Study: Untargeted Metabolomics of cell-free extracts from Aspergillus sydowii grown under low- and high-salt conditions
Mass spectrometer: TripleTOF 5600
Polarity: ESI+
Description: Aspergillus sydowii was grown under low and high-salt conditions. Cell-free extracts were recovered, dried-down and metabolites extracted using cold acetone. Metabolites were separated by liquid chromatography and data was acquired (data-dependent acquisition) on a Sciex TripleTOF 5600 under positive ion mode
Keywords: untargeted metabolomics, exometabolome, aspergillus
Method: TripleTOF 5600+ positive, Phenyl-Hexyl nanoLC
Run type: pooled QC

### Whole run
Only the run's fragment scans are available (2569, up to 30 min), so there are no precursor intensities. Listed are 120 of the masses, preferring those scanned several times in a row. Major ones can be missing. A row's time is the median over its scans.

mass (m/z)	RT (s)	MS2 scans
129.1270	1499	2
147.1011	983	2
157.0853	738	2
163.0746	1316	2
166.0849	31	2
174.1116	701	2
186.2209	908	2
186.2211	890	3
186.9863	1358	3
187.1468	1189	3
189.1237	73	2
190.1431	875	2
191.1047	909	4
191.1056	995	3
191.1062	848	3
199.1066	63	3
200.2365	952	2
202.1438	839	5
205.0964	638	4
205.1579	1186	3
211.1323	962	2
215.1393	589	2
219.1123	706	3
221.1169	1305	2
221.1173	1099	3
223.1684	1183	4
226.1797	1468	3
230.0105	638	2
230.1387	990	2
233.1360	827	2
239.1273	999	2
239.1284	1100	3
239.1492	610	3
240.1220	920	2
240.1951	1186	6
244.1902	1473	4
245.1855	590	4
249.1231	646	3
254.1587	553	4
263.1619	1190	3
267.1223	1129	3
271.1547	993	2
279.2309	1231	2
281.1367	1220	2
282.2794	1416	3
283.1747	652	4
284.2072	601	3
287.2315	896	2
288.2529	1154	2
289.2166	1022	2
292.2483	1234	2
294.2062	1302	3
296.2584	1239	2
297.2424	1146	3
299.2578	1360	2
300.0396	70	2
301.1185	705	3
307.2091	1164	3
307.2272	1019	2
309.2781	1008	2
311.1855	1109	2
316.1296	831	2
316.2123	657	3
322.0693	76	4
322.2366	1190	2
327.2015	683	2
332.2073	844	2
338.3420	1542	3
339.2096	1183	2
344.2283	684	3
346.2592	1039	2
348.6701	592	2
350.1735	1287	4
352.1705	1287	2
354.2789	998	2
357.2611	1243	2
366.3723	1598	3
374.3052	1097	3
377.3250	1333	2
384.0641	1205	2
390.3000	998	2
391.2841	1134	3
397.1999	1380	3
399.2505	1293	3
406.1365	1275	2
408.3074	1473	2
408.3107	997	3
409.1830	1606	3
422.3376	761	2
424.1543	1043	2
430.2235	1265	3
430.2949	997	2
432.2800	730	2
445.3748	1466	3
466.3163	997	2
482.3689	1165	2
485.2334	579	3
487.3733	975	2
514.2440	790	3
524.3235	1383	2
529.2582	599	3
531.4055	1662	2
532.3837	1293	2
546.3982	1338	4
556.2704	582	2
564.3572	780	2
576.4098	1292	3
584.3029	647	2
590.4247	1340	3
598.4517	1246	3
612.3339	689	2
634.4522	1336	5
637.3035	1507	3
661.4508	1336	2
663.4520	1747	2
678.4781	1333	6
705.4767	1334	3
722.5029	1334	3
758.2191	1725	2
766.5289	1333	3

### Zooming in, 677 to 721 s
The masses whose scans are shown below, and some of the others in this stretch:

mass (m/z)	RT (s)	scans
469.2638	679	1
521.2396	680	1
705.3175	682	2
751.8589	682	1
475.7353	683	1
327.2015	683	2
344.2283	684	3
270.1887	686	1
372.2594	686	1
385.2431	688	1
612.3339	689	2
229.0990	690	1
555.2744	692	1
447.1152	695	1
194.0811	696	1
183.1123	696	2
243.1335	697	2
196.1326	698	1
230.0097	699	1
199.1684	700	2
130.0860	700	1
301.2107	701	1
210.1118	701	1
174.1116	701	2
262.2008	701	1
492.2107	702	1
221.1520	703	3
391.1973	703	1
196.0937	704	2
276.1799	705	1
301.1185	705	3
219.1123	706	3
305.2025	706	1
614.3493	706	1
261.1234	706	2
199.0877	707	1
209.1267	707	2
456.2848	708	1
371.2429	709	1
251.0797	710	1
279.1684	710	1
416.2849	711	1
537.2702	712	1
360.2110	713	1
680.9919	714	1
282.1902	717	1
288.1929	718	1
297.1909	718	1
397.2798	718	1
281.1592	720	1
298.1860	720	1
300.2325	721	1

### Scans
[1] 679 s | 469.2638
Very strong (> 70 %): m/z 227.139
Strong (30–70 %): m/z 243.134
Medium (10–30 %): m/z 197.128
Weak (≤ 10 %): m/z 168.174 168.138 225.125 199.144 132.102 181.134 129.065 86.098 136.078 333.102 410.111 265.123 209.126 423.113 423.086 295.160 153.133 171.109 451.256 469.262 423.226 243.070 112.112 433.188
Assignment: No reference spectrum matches. Formula candidates: C22H37N4O7+, score 0.18. Fragments with one fitting formula: 168.174 C11H22N+.

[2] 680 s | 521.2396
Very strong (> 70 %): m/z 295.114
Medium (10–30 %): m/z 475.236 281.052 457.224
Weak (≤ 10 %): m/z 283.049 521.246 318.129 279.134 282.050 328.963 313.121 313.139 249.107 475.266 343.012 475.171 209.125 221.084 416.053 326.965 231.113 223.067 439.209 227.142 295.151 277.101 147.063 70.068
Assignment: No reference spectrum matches. No confident formula. Neutral losses: CH2O2 to 475.236, CH2O2 + H2O to 457.224.

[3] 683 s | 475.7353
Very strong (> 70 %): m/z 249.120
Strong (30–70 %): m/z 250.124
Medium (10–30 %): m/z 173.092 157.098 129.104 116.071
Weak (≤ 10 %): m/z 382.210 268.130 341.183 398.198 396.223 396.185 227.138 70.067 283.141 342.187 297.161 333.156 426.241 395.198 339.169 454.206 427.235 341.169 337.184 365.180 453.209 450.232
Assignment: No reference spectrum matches. No confident formula. Fragments with one fitting formula: 129.104 C6H13N2O+, 116.071 C5H10NO2+.

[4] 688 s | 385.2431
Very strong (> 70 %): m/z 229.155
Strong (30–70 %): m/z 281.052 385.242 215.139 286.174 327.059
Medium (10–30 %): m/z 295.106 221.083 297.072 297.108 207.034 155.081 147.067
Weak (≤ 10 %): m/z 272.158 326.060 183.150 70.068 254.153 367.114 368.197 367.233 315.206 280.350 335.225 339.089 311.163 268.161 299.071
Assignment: Best ion formula, uncertain: C18H33N4O5+. Estimated probability 0.63.
Assigned peaks:
155.081: C7H11N2O2+
183.150: C10H19N2O+
215.139: C10H19N2O3+
229.155: C11H21N2O3+
254.153: C17H20NO+
286.174: C13H24N3O4+ (loss of C5H9NO)
311.163: C15H23N2O5+ (loss of C3H10N2)
315.206: C14H27N4O4+ (loss of C4H6O)
367.233: C18H31N4O4+ (loss of H2O)
385.242: C18H33N4O5+ precursor

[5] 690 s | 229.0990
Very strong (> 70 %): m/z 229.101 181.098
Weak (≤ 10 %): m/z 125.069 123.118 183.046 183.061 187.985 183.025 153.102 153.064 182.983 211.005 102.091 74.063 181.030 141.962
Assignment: Tentatively cyclo(methionylpropyl), CSCCC1NC(=O)C2CCCN2C1=O or a related isomer (C10H16N2O2S, [M+H]+). A better scan would help confirm this. Estimated probability 0.55.
Assigned peaks:
181.098: C9H13N2O2+ (loss of CH4S)
229.101: C10H17N2O2S+ precursor

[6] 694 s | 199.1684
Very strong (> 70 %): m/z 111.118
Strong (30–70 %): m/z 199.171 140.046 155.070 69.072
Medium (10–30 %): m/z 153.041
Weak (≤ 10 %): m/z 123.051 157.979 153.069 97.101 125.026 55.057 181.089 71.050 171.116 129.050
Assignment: The ion is C12H23O2+.

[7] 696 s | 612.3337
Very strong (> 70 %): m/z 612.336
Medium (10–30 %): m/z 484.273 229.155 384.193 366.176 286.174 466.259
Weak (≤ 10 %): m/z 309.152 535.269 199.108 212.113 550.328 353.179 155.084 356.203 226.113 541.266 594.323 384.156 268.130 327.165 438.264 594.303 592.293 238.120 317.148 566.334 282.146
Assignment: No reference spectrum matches. No confident formula. Neutral losses: H2O to 594.323, CH2O2 to 566.334.

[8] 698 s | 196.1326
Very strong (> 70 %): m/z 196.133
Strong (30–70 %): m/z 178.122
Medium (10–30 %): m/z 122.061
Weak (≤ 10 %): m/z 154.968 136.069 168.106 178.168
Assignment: The ion is C11H18NO2+. Estimated probability 0.99.
Assigned peaks:
122.061: C7H8NO+ (loss of C4H10O)
178.122: C11H16NO+ (loss of H2O)
196.133: C11H18NO2+ precursor

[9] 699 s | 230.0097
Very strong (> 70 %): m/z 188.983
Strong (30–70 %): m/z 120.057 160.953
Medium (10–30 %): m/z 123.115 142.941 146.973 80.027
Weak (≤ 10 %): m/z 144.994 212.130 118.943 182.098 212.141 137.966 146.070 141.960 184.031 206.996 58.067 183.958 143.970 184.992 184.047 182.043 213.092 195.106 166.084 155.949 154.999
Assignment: Reads as inorganic or metal-containing ion. Estimated probability 0.80.

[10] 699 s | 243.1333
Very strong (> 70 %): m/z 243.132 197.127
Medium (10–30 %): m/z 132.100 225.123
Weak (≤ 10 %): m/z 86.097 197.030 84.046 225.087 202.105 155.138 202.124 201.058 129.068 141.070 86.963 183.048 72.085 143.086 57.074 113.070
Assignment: Tentatively Pyroglutamylleucine, CC(C)CC(NC(=O)C1CCC(=O)N1)C(=O)O or a related isomer (C11H18N2O4, [M+H]+). Estimated probability 0.50. Likely class: Carboxylic acids and derivatives. A better scan would help confirm this.
Assigned peaks:
84.046: C4H6NO+
86.097: C5H12N+
197.127: C10H17N2O2+ (loss of CH2O2)
225.123: C11H17N2O3+ (loss of H2O)
243.132: C11H19N2O4+ precursor
Chance of each structure for C11H18N2O4 [M+H]+:
Pyroglutamylleucine, CC(C)CC(NC(=O)C1CCC(=O)N1)C(=O)O 0.39
PyroglutamylIsoleucine, CCC(C)C(NC(=O)C1CCC(=O)N1)C(=O)O 0.08
not listed 0.53

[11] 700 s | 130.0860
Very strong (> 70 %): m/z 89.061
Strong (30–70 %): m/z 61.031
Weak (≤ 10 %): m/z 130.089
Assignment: The ion is C6H12NO2+. Estimated probability 1.00.
Assigned peaks:
89.061: C4H9O2+ (loss of C2H3N)

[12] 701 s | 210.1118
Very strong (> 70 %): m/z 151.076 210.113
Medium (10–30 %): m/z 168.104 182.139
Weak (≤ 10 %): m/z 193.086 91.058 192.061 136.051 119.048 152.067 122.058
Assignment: The ion is C11H16NO3+. Estimated probability 0.92.
Assigned peaks:
151.076: C9H11O2+ (loss of C2H5NO)
210.113: C11H16NO3+ precursor

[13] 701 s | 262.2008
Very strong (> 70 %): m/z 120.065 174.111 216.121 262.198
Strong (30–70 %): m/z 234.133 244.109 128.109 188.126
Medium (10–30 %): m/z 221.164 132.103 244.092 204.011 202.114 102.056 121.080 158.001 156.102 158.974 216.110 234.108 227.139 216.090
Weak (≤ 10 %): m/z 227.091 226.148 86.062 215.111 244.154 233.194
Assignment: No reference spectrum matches. No confident formula. Fragments with one fitting formula: 128.109 C7H14NO+, 120.065 C4H10NO3+, 102.056 C4H8NO2+, 86.062 C4H8NO+.

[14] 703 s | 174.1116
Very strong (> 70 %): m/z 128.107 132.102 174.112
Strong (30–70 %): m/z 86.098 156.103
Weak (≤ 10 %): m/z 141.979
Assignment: The ion is C8H16NO3+. Estimated probability 1.00. Likely class: Carboxylic acids and derivatives.
Assigned peaks:
86.098: C5H12N+ (loss of C3H4O3)
128.107: C7H14NO+ (loss of CH2O2)
132.102: C6H14NO2+ (loss of C2H2O)
156.103: C8H14NO2+ (loss of H2O)
174.112: C8H16NO3+ precursor

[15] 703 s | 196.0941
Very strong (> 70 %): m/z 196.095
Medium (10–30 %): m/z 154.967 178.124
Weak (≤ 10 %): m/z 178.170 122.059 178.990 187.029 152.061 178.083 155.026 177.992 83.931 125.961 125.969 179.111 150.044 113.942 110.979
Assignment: The ion is C8H15NNaO3+. Another ion of the same compound would help confirm this.

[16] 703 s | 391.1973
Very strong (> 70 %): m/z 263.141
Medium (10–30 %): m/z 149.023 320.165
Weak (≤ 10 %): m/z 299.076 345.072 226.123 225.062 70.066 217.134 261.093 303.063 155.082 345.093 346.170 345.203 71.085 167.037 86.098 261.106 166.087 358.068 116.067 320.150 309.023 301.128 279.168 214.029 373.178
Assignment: Likely formula C19H26N4O5 ([M+H]+, ion C19H27N4O5+). Estimated probability 0.92. Likely class: Polypeptides. A better scan would help confirm this.
Assigned peaks:
70.066: C4H8N+
149.023: C8H5O3+
155.082: C7H11N2O2+
217.134: C13H17N2O+
225.062: C8H9N4O4+
226.123: C15H16NO+
263.141: C14H19N2O3+
Chance of each structure for C19H26N4O5 [M+H]+:
CC(N)C(=O)NCC(=O)N1CCCC1C(=O)NC(Cc1ccccc1)C(=O)O (in silico) 0.20
not listed 0.80

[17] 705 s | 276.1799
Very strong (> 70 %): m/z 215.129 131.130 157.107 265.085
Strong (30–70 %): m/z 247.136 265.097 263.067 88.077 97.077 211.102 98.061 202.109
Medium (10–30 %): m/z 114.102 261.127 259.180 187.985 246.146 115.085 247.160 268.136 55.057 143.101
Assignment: Best ion formula, uncertain: C13H26NO5+. A better scan would help confirm this.

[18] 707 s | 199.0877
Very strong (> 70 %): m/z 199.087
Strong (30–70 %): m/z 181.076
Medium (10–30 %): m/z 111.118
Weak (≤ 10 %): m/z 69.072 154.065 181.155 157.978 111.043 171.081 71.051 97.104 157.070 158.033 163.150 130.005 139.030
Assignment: Likely formula C12H10N2O ([M+H]+, ion C12H11N2O+).

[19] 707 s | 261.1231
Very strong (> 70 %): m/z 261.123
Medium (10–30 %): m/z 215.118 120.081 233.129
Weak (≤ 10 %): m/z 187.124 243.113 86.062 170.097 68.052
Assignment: [M+H]+ of C14H16N2O3; probably cyclo(-L-Phe-D-6-Hyp), O=C1C(Cc2ccccc2)N=C(O)C2(O)CCCN12 or a near isomer. Estimated probability 0.72. Likely class: Carboxylic acids and derivatives.
Assigned peaks:
86.062: C4H8NO+
120.081: C8H10N+
170.097: C12H12N+ (loss of C2H5NO3)
187.124: C12H15N2+ (loss of C2H2O3)
215.118: C13H15N2O+ (loss of CH2O2)
233.129: C13H17N2O2+ (loss of CO)
243.113: C14H15N2O2+ (loss of H2O)
261.123: C14H17N2O3+ precursor

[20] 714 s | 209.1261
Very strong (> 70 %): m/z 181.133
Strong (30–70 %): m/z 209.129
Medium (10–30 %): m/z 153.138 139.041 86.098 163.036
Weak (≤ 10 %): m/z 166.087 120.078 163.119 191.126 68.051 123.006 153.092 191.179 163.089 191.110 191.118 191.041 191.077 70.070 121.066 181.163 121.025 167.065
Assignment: Best ion formula, uncertain: C11H17N2O2+. Estimated probability 0.85.
Assigned peaks:
86.098: C5H12N+
153.138: C9H17N2+ (loss of C2O2)
166.087: C9H12NO2+ (loss of C2H5N)
181.133: C10H17N2O+ (loss of CO)
209.129: C11H17N2O2+ precursor

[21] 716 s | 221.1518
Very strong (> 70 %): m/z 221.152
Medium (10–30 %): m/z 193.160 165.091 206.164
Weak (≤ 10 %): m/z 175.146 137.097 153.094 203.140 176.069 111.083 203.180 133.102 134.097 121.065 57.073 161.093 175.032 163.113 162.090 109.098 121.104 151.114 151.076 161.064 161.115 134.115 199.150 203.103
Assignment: Likely formula C14H20O2 ([M+H]+, ion C14H21O2+). A better scan would help confirm this. Estimated probability 0.80.
Assigned peaks:
121.065: C8H9O+
133.102: C10H13+ (loss of C4H8O2)
137.097: C9H13O+ (loss of C5H8O)
151.076: C9H11O2+ (loss of C5H10)
151.114: C10H15O+ (loss of C4H6O)
163.113: C11H15O+ (loss of C3H6O)
165.091: C10H13O2+ (loss of C4H8)
193.160: C13H21O+ (loss of CO)
221.152: C14H21O2+ precursor
Chance of each structure for C14H20O2 [M+H]+:
2,6-Di-tert-butyl-1,4-benzoquinone, CC(C)(C)C1=CC(=O)C=C(C(C)(C)C)C1=O 0.24
3,5-Di-tert-butyl-o-benzoquinone, CC(C)(C)C1=CC(=O)C(=O)C(C(C)(C)C)=C1 0.08
CC(C)(C)C1=CC(=O)C(C(C)(C)C)=CC1=O 0.05
not listed 0.63

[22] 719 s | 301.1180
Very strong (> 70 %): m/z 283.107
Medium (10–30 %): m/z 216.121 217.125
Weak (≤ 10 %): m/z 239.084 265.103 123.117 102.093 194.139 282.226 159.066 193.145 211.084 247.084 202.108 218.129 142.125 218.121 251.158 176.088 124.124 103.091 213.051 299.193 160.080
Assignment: Likely formula C16H16N2O4 ([M+H]+, ion C16H17N2O4+). Estimated probability 0.85.
Assigned peaks:
217.125: C14H17O2+ (loss of C2N2O2)
239.084: C14H11N2O2+ (loss of C2H6O2)
283.107: C16H15N2O3+ (loss of H2O)

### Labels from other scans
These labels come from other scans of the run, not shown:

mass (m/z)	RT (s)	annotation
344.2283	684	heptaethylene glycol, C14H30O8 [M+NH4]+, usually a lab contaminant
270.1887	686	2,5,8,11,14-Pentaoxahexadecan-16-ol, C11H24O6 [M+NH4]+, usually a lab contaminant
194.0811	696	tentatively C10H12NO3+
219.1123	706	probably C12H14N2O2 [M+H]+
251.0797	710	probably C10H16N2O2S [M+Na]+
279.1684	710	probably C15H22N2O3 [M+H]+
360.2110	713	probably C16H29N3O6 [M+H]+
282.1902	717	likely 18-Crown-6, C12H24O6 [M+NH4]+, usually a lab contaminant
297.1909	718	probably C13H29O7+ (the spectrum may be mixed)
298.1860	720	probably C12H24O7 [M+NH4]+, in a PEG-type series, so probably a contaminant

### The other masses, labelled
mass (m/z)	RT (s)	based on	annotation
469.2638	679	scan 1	not assigned
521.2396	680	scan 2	not assigned
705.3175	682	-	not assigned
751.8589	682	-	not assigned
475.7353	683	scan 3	not assigned
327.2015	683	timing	probably [M+H]+ of the molecule that gives 344.2283 (heptaethylene glycol), usually a lab contaminant
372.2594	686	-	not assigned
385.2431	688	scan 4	tentatively C18H33N4O5+
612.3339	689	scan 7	not assigned
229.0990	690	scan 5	tentatively cyclo(methionylpropyl) or an isomer, C10H16N2O2S [M+H]+
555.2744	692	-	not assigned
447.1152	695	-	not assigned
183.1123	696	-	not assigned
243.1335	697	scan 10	tentatively Pyroglutamylleucine or an isomer, C11H18N2O4 [M+H]+
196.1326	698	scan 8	C11H18NO2+
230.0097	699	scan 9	probably an inorganic or metal-containing ion
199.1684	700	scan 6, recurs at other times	probably C12H23O2+ (perhaps background, or a peak's tail)
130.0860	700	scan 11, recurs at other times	C6H12NO2+ (perhaps background, or a peak's tail)
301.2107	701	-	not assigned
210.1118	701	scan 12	C11H16NO3+
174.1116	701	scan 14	C8H16NO3+
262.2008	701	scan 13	not assigned
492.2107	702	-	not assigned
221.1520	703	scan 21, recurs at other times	probably C14H20O2 [M+H]+ (perhaps background, or a peak's tail)
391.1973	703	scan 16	probably C19H26N4O5 [M+H]+
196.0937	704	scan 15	probably C8H15NNaO3+
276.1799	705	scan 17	tentatively C13H26NO5+
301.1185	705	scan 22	probably C16H16N2O4 [M+H]+
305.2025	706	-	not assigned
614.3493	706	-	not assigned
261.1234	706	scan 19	likely cyclo(-L-Phe-D-6-Hyp) or an isomer, C14H16N2O3 [M+H]+
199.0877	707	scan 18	probably C12H10N2O [M+H]+
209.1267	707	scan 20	tentatively C11H17N2O2+
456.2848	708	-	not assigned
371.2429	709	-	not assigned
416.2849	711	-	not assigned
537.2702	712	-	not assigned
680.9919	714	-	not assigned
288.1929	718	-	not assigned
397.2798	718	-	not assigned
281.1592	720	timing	probably [M+H]+ of the molecule that gives 298.1860 (C12H24O7), in a PEG-type series, so probably a contaminant
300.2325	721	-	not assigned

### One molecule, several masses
- At 684 s, 2 masses probably come from one molecule, heptaethylene glycol (C14H30O8), usually a lab contaminant: 344.2283 [M+NH4]+ and 327.2015 [M+H]+.
- At 720 s, 2 masses probably come from one molecule, C12H24O7, in a PEG-type series, so probably a contaminant: 298.1860 [M+NH4]+ and 281.1592 [M+H]+.